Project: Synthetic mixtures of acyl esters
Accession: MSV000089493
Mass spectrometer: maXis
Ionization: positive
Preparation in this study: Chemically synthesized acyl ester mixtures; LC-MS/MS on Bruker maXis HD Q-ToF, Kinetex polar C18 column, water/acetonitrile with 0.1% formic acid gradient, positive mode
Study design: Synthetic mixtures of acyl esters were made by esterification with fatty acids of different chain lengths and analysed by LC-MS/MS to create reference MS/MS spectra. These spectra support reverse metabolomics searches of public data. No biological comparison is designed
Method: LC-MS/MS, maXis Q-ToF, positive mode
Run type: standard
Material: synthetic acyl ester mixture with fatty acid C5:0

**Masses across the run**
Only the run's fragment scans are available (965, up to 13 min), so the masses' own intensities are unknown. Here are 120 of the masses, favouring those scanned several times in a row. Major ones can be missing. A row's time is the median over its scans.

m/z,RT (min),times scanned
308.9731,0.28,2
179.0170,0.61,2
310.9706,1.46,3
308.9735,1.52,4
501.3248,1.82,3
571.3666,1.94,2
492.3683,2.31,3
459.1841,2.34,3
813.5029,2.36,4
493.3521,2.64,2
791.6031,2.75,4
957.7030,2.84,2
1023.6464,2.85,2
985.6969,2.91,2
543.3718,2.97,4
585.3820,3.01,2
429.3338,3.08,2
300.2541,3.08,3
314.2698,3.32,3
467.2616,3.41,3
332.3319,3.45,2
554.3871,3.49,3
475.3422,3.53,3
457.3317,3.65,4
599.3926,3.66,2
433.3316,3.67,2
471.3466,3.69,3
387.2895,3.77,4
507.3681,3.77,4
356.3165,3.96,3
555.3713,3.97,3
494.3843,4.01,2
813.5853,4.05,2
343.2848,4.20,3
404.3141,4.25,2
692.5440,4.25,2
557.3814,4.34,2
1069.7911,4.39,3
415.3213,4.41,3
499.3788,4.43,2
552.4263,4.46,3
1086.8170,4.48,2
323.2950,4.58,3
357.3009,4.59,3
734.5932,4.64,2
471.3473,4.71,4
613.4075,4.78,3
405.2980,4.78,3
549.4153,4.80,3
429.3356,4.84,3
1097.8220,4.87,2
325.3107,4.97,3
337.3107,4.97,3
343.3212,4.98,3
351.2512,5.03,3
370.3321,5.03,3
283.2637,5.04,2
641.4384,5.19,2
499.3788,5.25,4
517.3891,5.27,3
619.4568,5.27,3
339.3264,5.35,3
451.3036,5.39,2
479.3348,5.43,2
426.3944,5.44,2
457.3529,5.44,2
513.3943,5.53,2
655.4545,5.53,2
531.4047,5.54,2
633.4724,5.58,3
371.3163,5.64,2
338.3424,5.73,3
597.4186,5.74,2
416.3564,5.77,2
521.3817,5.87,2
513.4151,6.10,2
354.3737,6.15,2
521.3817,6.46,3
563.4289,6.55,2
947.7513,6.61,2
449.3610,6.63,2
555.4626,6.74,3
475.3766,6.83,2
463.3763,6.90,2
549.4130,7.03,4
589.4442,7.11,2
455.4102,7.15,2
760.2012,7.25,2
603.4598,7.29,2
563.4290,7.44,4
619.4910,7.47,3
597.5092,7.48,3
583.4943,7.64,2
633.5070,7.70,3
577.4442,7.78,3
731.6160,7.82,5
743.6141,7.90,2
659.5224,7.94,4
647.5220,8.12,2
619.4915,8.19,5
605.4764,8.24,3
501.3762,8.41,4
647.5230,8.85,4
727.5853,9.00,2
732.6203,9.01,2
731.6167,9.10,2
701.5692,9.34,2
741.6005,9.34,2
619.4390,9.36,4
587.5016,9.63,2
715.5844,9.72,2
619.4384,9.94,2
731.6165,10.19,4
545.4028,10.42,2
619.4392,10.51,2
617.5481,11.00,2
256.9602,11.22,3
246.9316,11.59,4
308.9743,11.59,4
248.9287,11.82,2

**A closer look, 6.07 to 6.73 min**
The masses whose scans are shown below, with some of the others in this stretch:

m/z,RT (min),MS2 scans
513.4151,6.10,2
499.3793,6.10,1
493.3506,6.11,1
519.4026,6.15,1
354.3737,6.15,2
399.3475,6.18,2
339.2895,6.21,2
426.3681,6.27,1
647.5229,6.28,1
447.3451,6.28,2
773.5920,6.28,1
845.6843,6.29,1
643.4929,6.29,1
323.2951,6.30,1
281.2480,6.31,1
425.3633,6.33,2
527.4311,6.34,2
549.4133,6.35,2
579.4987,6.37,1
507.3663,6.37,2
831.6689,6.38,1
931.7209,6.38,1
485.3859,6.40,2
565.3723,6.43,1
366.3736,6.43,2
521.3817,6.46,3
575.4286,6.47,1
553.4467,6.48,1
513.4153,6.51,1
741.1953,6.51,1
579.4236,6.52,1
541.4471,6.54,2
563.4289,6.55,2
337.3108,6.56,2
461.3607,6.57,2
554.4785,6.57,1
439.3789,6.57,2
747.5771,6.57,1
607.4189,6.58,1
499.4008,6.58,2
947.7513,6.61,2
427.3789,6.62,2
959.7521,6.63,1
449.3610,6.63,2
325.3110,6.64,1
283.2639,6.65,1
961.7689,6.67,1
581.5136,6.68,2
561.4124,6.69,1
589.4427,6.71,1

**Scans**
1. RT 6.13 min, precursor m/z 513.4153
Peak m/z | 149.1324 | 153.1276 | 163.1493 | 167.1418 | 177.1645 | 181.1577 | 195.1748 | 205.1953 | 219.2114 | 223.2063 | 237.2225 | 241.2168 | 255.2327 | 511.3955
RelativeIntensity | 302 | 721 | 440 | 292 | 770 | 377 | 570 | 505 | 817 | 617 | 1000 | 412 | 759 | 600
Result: By mass alone: 153.1276 C10H17O+, 149.1324 C11H17+.

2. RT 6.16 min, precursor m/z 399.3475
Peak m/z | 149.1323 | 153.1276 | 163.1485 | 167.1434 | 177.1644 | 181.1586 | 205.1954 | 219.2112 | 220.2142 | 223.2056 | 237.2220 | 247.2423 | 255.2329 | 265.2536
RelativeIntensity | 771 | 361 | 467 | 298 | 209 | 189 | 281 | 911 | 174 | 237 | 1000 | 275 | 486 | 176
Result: [M+H]+ of C24H46O4; probably 3-dodecanoyloxydodecanoic acid, CCCCCCCCCCCC(=O)OC(CCCCCCCCC)CC(=O)O or a near isomer. (p = 0.89). Likely class: Fatty Acyls.
Assigned peaks:
- 149.1323 C11H17+
- 153.1276 C10H17O+
- 163.1485 C12H19+
- 167.1434 C11H19O+
- 177.1644 C13H21+
- 181.1586 C12H21O+
- 205.1954 C15H25+
- 219.2112 C16H27+
- 223.2056 C15H27O+
- 237.2220 C16H29O+

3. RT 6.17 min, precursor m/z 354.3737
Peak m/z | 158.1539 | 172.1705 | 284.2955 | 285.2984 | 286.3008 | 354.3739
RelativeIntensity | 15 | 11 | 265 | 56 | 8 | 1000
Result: Tentatively amylamine-C18:0, CCCCCCCCCCCCCCCCCC(=O)NCCCCC or a related isomer (C23H47NO, [M+H]+). (p = 0.57). Likely class: Fatty Acyls.
Assigned peaks:
- 158.1539 C9H20NO+
- 284.2955 C18H38NO+ loss of C5H10
- 354.3739 C23H48NO+ (precursor)

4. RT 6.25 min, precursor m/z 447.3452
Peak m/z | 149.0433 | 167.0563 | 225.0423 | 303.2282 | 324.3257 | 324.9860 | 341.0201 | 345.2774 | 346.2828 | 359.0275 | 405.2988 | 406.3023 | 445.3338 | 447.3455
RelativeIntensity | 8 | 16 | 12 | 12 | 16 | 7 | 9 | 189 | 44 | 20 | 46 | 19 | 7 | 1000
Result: Tentative composition C28H47O4+. This scan alone may not settle the call. (p = 0.80).
Assigned peaks:
- 345.2774 C23H37O2+
- 405.2988 C25H41O4+ loss of C3H6
- 447.3455 C28H47O4+ (precursor)

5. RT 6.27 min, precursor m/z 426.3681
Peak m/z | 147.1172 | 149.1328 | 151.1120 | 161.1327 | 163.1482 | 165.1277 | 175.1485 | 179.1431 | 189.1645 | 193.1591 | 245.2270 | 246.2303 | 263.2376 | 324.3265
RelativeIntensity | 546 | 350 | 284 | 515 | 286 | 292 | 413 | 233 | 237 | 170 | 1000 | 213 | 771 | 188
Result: By mass alone: 165.1277 C11H17O+, 163.1482 C12H19+, 161.1327 C12H17+, 151.1120 C10H15O+, 149.1328 C11H17+, 147.1172 C11H15+.

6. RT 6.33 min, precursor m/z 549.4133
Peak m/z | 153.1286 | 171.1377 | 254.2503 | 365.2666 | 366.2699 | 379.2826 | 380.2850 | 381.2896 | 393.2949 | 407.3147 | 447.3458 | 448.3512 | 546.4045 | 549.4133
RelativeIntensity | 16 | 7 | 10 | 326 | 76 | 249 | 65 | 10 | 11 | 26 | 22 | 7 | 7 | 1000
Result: Tentative composition C31H58NaO6+. This scan alone may not settle the call. (p = 0.78).
Ranked candidates for C31H58O6 [M+Na]+:
- 0.12 CCCCCCCCC(=O)OCC(CC)(COC(=O)CCCCCC)COC(=O)CCCCCCCC
- 0.88 none of these
Assigned peaks:
- 407.3147 C25H43O4+
- 447.3458 C28H47O4+
- 549.4133 C31H58NaO6+ (precursor)

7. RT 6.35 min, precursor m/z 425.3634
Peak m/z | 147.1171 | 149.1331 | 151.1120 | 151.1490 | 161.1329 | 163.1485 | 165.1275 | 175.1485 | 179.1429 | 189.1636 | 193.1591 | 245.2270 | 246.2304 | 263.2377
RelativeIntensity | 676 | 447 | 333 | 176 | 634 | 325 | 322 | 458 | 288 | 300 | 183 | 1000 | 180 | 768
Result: Composition C26H49O4+; not identified further. (p = 0.99). Likely class: Fatty Acyls.
Assigned peaks:
- 147.1171 C11H15+
- 149.1331 C11H17+
- 151.1120 C10H15O+
- 161.1329 C12H17+
- 163.1485 C12H19+
- 165.1275 C11H17O+
- 175.1485 C13H19+
- 179.1429 C12H19O+
- 189.1636 C14H21+
- 193.1591 C13H21O+
- 263.2377 C18H31O+

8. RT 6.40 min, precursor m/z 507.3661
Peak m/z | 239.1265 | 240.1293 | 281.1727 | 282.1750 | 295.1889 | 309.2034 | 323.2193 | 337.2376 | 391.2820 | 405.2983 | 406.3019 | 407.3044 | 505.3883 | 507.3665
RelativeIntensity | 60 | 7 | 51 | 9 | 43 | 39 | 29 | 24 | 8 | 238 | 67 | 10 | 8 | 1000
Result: Ion C28H52NaO6+, likely [M+Na]+ of C28H52O6; structure open. (p = 0.89). Likely class: Fatty Acyls. This scan alone may not settle the call.
Assigned peaks:
- 239.1265 C13H19O4+
- 281.1727 C14H26NaO4+
- 295.1889 C17H27O4+
- 309.2034 C16H30NaO4+
- 323.2193 C17H32NaO4+
- 337.2376 C20H33O4+
- 507.3665 C28H52NaO6+ (precursor)

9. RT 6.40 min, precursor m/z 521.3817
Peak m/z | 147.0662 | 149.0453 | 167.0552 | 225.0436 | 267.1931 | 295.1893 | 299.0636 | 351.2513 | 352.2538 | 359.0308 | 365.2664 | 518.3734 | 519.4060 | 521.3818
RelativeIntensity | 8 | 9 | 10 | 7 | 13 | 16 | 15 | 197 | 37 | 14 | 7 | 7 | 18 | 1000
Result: Tentative composition C29H54NaO6+. This ion alone may not settle the call. (p = 0.59).
Assigned peaks:
- 167.0552 C5H11O6+
- 267.1931 C14H28NaO3+
- 295.1893 C17H27O4+
- 521.3818 C29H54NaO6+ (precursor)

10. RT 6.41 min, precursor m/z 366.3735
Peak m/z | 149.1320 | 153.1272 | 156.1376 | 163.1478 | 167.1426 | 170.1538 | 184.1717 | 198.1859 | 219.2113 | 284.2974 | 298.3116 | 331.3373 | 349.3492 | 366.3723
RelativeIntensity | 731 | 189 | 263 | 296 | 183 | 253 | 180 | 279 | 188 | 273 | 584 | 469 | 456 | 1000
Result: Composition C24H48NO+; not identified further. This scan alone may not settle the call.

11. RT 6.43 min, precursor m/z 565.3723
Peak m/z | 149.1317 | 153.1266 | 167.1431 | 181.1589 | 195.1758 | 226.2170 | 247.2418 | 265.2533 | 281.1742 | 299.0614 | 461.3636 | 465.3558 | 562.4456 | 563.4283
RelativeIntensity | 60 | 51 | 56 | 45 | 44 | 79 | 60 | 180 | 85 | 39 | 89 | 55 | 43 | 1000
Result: By mass alone: 167.1431 C11H19O+, 149.1317 C11H17+.

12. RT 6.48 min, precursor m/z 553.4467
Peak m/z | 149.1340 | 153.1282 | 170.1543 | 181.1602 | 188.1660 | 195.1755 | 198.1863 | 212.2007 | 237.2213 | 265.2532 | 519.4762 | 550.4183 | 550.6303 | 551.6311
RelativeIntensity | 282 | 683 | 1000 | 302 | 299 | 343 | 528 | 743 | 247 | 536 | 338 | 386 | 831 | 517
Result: By mass alone: 170.1543 C10H20NO+.

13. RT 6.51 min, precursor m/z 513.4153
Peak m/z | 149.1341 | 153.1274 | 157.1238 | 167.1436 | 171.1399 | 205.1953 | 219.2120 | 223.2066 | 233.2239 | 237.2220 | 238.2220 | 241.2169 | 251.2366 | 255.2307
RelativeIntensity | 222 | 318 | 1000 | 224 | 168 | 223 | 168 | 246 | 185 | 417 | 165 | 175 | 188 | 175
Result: Ion C30H57O6+, likely [M+H]+ of C30H56O6; structure open.

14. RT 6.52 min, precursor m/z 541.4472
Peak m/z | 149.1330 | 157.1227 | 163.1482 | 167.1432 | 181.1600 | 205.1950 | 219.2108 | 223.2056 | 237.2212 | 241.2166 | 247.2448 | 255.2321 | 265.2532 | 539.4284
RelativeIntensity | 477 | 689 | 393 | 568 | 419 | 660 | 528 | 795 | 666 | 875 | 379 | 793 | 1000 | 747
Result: Ion C32H61O6+, likely [M+H]+ of C32H60O6; structure open. (p = 0.95). Likely class: Fatty Acyls.
Assigned peaks:
- 149.1330 C11H17+
- 157.1227 C9H17O2+
- 163.1482 C12H19+
- 167.1432 C11H19O+
- 205.1950 C15H25+
- 219.2108 C16H27+
- 223.2056 C15H27O+
- 237.2212 C16H29O+
- 241.2166 C15H29O2+
- 255.2321 C16H31O2+
- 265.2532 C18H33O+

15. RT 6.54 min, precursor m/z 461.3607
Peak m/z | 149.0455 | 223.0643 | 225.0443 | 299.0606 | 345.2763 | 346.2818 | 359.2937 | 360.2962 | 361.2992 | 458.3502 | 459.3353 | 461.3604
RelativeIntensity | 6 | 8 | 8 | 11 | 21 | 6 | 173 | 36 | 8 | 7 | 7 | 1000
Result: Tentative composition C27H50NaO4+. This scan alone may not settle the call. (p = 0.72).
Assigned peaks:
- 345.2763 C21H38NaO2+
- 359.2937 C24H39O2+
- 461.3604 C27H50NaO4+ (precursor)

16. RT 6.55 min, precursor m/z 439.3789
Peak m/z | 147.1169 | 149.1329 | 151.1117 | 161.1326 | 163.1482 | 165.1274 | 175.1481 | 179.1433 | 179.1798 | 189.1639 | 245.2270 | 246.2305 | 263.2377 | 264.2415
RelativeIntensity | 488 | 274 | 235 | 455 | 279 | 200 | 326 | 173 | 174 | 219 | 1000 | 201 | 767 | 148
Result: C27H50O4, seen as [M+H]+. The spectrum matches Ricinoleic acid-C9:0, CCCCCCCCC(=O)OC(CC=CCCCCCCCC(=O)O)CCCCCC (MSI level 2). The spectrum does not place double bonds or branches.
Assigned peaks:
- 147.1169 C11H15+
- 149.1329 C11H17+
- 151.1117 C10H15O+
- 161.1326 C12H17+
- 163.1482 C12H19+
- 165.1274 C11H17O+
- 175.1481 C13H19+
- 179.1433 C12H19O+
- 179.1798 C13H23+
- 189.1639 C14H21+
- 263.2377 C18H31O+

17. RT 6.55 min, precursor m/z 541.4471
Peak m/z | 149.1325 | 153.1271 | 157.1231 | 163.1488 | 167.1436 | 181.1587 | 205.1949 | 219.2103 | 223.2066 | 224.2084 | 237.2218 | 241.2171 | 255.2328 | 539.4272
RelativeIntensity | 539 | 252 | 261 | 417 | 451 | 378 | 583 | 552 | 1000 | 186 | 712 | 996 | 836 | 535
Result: Tentative composition C32H61O6+. This ion alone may not settle the call.

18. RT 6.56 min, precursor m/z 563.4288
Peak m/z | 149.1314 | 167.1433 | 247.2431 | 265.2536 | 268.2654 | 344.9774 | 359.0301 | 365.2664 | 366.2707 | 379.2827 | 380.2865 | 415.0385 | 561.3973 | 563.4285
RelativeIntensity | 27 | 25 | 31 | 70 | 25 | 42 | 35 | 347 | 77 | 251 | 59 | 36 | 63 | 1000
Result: Appears at about the same time as scan 14, and together they fit one molecule, C32H60O6, as [M+H]+ there and [M+Na]+ here. The ion is then C32H60NaO6+.
Assigned peaks:
- 149.1314 C11H17+
- 167.1433 C11H19O+
- 563.4285 C32H60NaO6+ (precursor)

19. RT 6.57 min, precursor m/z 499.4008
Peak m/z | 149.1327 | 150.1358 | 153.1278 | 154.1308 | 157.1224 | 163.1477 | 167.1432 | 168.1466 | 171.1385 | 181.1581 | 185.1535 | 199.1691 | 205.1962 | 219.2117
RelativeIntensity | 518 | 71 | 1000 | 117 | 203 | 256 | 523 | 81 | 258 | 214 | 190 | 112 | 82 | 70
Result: Ion C29H55O6+, likely [M+H]+ of C29H54O6; structure open. (p = 0.77).
Assigned peaks:
- 149.1327 C11H17+
- 153.1278 C10H17O+
- 157.1224 C9H17O2+
- 163.1477 C12H19+
- 167.1432 C11H19O+
- 171.1385 C10H19O2+
- 181.1581 C12H21O+
- 185.1535 C11H21O2+
- 199.1691 C12H23O2+

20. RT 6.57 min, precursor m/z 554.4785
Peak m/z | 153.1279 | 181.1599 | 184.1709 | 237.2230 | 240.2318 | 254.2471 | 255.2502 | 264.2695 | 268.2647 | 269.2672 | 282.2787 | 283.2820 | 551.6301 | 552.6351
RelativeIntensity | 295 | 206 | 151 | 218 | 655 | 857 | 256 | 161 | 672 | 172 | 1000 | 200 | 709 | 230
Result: Tentative composition C33H64NO5+. (p = 0.80).
Ranked candidates for C33H63NO5 [M+H]+:
- 0.05 2-(7-nonadecanoyloxydodecanoylamino)acetic acid, CCCCCCCCCCCCCCCCCCC(=O)OC(CCCCC)CCCCCC(=O)NCC(=O)O
- 0.03 Topostin B-553, CCCCCCCCCCCCCC(CC(=O)NCC(=O)O)OC(=O)CCCCCCCCCCCC(C)C
- 0.03 2-(8-hexadecanoyloxypentadecanoylamino)acetic acid, CCCCCCCCCCCCCCCC(=O)OC(CCCCCCC)CCCCCCC(=O)NCC(=O)O
- 0.03 2-(7-octadecanoyloxytridecanoylamino)acetic acid, CCCCCCCCCCCCCCCCCC(=O)OC(CCCCCC)CCCCCC(=O)NCC(=O)O
- 0.03 2-(9-undecanoyloxyicosanoylamino)acetic acid, CCCCCCCCCCCC(CCCCCCCC(=O)NCC(=O)O)OC(=O)CCCCCCCCCC
- 0.83 none of these
Assigned peaks:
- 153.1279 C10H17O+
- 240.2318 C15H30NO+
- 254.2471 C16H32NO+
- 282.2787 C18H36NO+

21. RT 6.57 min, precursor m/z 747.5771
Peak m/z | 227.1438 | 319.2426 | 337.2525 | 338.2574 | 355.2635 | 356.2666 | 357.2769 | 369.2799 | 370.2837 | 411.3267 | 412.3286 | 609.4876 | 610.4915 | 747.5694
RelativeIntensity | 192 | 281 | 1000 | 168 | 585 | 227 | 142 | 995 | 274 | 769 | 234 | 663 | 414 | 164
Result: Unknown.

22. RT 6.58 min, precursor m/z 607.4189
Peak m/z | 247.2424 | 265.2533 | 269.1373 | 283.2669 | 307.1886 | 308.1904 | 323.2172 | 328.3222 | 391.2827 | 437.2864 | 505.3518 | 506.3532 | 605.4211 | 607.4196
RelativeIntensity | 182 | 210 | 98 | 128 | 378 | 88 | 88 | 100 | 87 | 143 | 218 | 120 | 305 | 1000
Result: No annotation.

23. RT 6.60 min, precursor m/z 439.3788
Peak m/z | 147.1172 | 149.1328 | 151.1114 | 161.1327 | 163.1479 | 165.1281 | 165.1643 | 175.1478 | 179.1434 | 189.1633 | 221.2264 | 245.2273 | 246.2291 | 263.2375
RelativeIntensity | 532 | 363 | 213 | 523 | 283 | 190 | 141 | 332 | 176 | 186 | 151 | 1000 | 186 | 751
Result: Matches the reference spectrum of Ricinoleic acid-C9:0. Formula C27H50O4, ion [M+H]+, structure C(C)CCCCCCC(=O)OC(CC=CCCCCCCCC(=O)O)CCCCCC. Chain, branch and double-bond positions are not determined.
Assigned peaks:
- 147.1172 C11H15+
- 149.1328 C11H17+
- 151.1114 C10H15O+
- 161.1327 C12H17+
- 163.1479 C12H19+
- 165.1281 C11H17O+
- 165.1643 C12H21+
- 175.1478 C13H19+
- 179.1434 C12H19O+
- 189.1633 C14H21+
- 221.2264 C16H29+
- 263.2375 C18H31O+

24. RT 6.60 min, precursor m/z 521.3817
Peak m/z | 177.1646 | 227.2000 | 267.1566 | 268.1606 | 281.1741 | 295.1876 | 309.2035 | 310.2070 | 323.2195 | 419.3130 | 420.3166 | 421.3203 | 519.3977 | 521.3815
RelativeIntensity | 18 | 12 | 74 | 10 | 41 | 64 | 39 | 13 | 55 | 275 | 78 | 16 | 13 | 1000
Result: Tentative composition C29H54NaO6+. (p = 0.58).
Assigned peaks:
- 227.2000 C14H27O2+
- 267.1566 C13H24NaO4+
- 281.1741 C16H25O4+
- 295.1876 C15H28NaO4+
- 309.2035 C16H30NaO4+
- 323.2195 C17H32NaO4+
- 521.3815 C29H54NaO6+ (precursor)

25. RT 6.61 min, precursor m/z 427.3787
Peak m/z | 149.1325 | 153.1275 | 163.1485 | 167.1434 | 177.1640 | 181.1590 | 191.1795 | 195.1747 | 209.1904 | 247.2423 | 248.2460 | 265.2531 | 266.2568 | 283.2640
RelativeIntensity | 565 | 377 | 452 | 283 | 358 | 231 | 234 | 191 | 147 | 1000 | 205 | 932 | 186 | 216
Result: Composition C26H51O4+; not identified further. (p = 1.00). Likely class: Fatty Acyls.
Assigned peaks:
- 149.1325 C11H17+
- 153.1275 C10H17O+
- 163.1485 C12H19+
- 167.1434 C11H19O+
- 177.1640 C13H21+
- 181.1590 C12H21O+
- 191.1795 C14H23+
- 195.1747 C13H23O+
- 209.1904 C14H25O+
- 265.2531 C18H33O+

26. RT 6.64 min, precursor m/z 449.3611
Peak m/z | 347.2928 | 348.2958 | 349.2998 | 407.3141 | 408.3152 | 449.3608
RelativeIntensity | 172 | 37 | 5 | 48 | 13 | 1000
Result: Tentatively 9-pentanoyloxyhenicosanoic acid, CCCCCCCCCCCCC(CCCCCCCC(=O)O)OC(=O)CCCC or a related isomer (C26H50O4, [M+Na]+). (p = 0.50). Likely class: Fatty Acyls. This ion alone may not settle the call.
Assigned peaks:
- 407.3141 C23H44NaO4+ loss of C3H6
- 449.3608 C26H50NaO4+ (precursor)

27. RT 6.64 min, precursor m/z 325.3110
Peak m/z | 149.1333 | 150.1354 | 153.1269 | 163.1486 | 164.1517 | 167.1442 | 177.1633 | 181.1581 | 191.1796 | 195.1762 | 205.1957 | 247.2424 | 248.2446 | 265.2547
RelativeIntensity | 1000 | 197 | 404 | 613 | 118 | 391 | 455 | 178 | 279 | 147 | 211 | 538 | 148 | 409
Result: Unknown.

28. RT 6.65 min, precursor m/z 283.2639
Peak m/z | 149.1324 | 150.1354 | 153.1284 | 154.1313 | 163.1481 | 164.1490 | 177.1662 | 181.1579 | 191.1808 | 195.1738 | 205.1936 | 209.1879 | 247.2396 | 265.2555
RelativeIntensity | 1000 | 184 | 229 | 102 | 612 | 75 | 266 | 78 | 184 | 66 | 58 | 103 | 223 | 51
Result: Tentative composition C18H35O2+. May be an in-source fragment.

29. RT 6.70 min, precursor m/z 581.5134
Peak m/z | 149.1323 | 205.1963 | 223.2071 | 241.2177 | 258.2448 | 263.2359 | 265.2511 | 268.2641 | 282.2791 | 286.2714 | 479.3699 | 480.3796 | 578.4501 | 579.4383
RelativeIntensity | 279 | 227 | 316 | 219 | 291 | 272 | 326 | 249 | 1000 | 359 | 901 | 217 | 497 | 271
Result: Tentative composition C36H69O5+. Some main peaks are unassigned, so the spectrum may be mixed.

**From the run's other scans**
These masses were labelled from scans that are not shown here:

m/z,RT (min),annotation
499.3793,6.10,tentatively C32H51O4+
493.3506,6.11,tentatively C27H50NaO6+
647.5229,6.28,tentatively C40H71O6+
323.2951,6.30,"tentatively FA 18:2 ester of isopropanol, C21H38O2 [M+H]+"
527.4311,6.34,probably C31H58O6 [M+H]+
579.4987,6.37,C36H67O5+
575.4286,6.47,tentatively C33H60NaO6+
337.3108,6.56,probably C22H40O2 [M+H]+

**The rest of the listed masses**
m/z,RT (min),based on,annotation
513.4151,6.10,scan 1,unknown
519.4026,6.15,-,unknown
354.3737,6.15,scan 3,"tentatively amylamine-C18:0 or an isomer, C23H47NO [M+H]+"
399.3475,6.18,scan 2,"likely 3-dodecanoyloxydodecanoic acid or an isomer, C24H46O4 [M+H]+"
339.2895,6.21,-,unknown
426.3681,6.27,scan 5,unknown
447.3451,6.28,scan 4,tentatively C28H47O4+
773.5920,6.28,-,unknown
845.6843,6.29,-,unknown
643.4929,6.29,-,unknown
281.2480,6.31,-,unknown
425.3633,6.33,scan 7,C26H49O4+
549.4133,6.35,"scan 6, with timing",probably [M+Na]+ of the molecule that gives 527.4311 (C31H58O6)
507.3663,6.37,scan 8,probably C28H52O6 [M+Na]+
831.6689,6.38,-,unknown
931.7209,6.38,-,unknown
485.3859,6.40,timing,probably [M+H]+ of the molecule that gives 507.3663 (C28H52O6)
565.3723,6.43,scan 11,unknown
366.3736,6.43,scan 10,probably C24H48NO+
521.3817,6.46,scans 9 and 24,tentatively C29H54NaO6+
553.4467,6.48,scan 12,unknown
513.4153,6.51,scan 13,probably C30H56O6 [M+H]+
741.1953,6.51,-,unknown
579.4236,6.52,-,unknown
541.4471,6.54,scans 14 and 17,probably C32H60O6 [M+H]+
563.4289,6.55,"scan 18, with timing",probably [M+Na]+ of the molecule that gives 541.4471 (C32H60O6)
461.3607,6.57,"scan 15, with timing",probably [M+Na]+ of the molecule that gives 439.3789 (putatively Ricinoleic acid-C9:0 or an isomer)
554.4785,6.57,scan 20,tentatively C33H64NO5+
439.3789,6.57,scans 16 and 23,"putatively Ricinoleic acid-C9:0 or an isomer, C27H50O4 [M+H]+"
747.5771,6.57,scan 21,unknown
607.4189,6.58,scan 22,unknown
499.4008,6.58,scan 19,probably C29H54O6 [M+H]+
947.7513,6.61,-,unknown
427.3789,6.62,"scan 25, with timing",probably [M+H]+ of the molecule that gives 449.3610 (tentatively 9-pentanoyloxyhenicosanoic acid or an isomer)
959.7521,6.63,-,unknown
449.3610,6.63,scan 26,"tentatively 9-pentanoyloxyhenicosanoic acid or an isomer, C26H50O4 [M+Na]+"
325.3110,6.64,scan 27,unknown
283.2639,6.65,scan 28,tentatively C18H35O2+
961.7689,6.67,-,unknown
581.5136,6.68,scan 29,tentatively C36H69O5+ (the spectrum may be mixed)
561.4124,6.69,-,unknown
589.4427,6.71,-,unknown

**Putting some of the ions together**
- At 6.34 min, 2 masses probably come from one molecule, C31H58O6: 527.4311 [M+H]+ and 549.4133 [M+Na]+.
- At 6.37 min, 2 masses probably come from one molecule, C28H52O6: 507.3663 [M+Na]+ and 485.3859 [M+H]+.
- At 6.54 min, 2 masses probably come from one molecule, C32H60O6: 541.4471 [M+H]+ and 563.4289 [M+Na]+.
- At 6.57 min, 2 masses probably come from one molecule, putatively Ricinoleic acid-C9:0 or an isomer (C27H50O4): 439.3789 [M+H]+ and 461.3607 [M+Na]+.
- At 6.63 min, 2 masses probably come from one molecule, tentatively 9-pentanoyloxyhenicosanoic acid or an isomer (C26H50O4): 449.3610 [M+Na]+ and 427.3789 [M+H]+.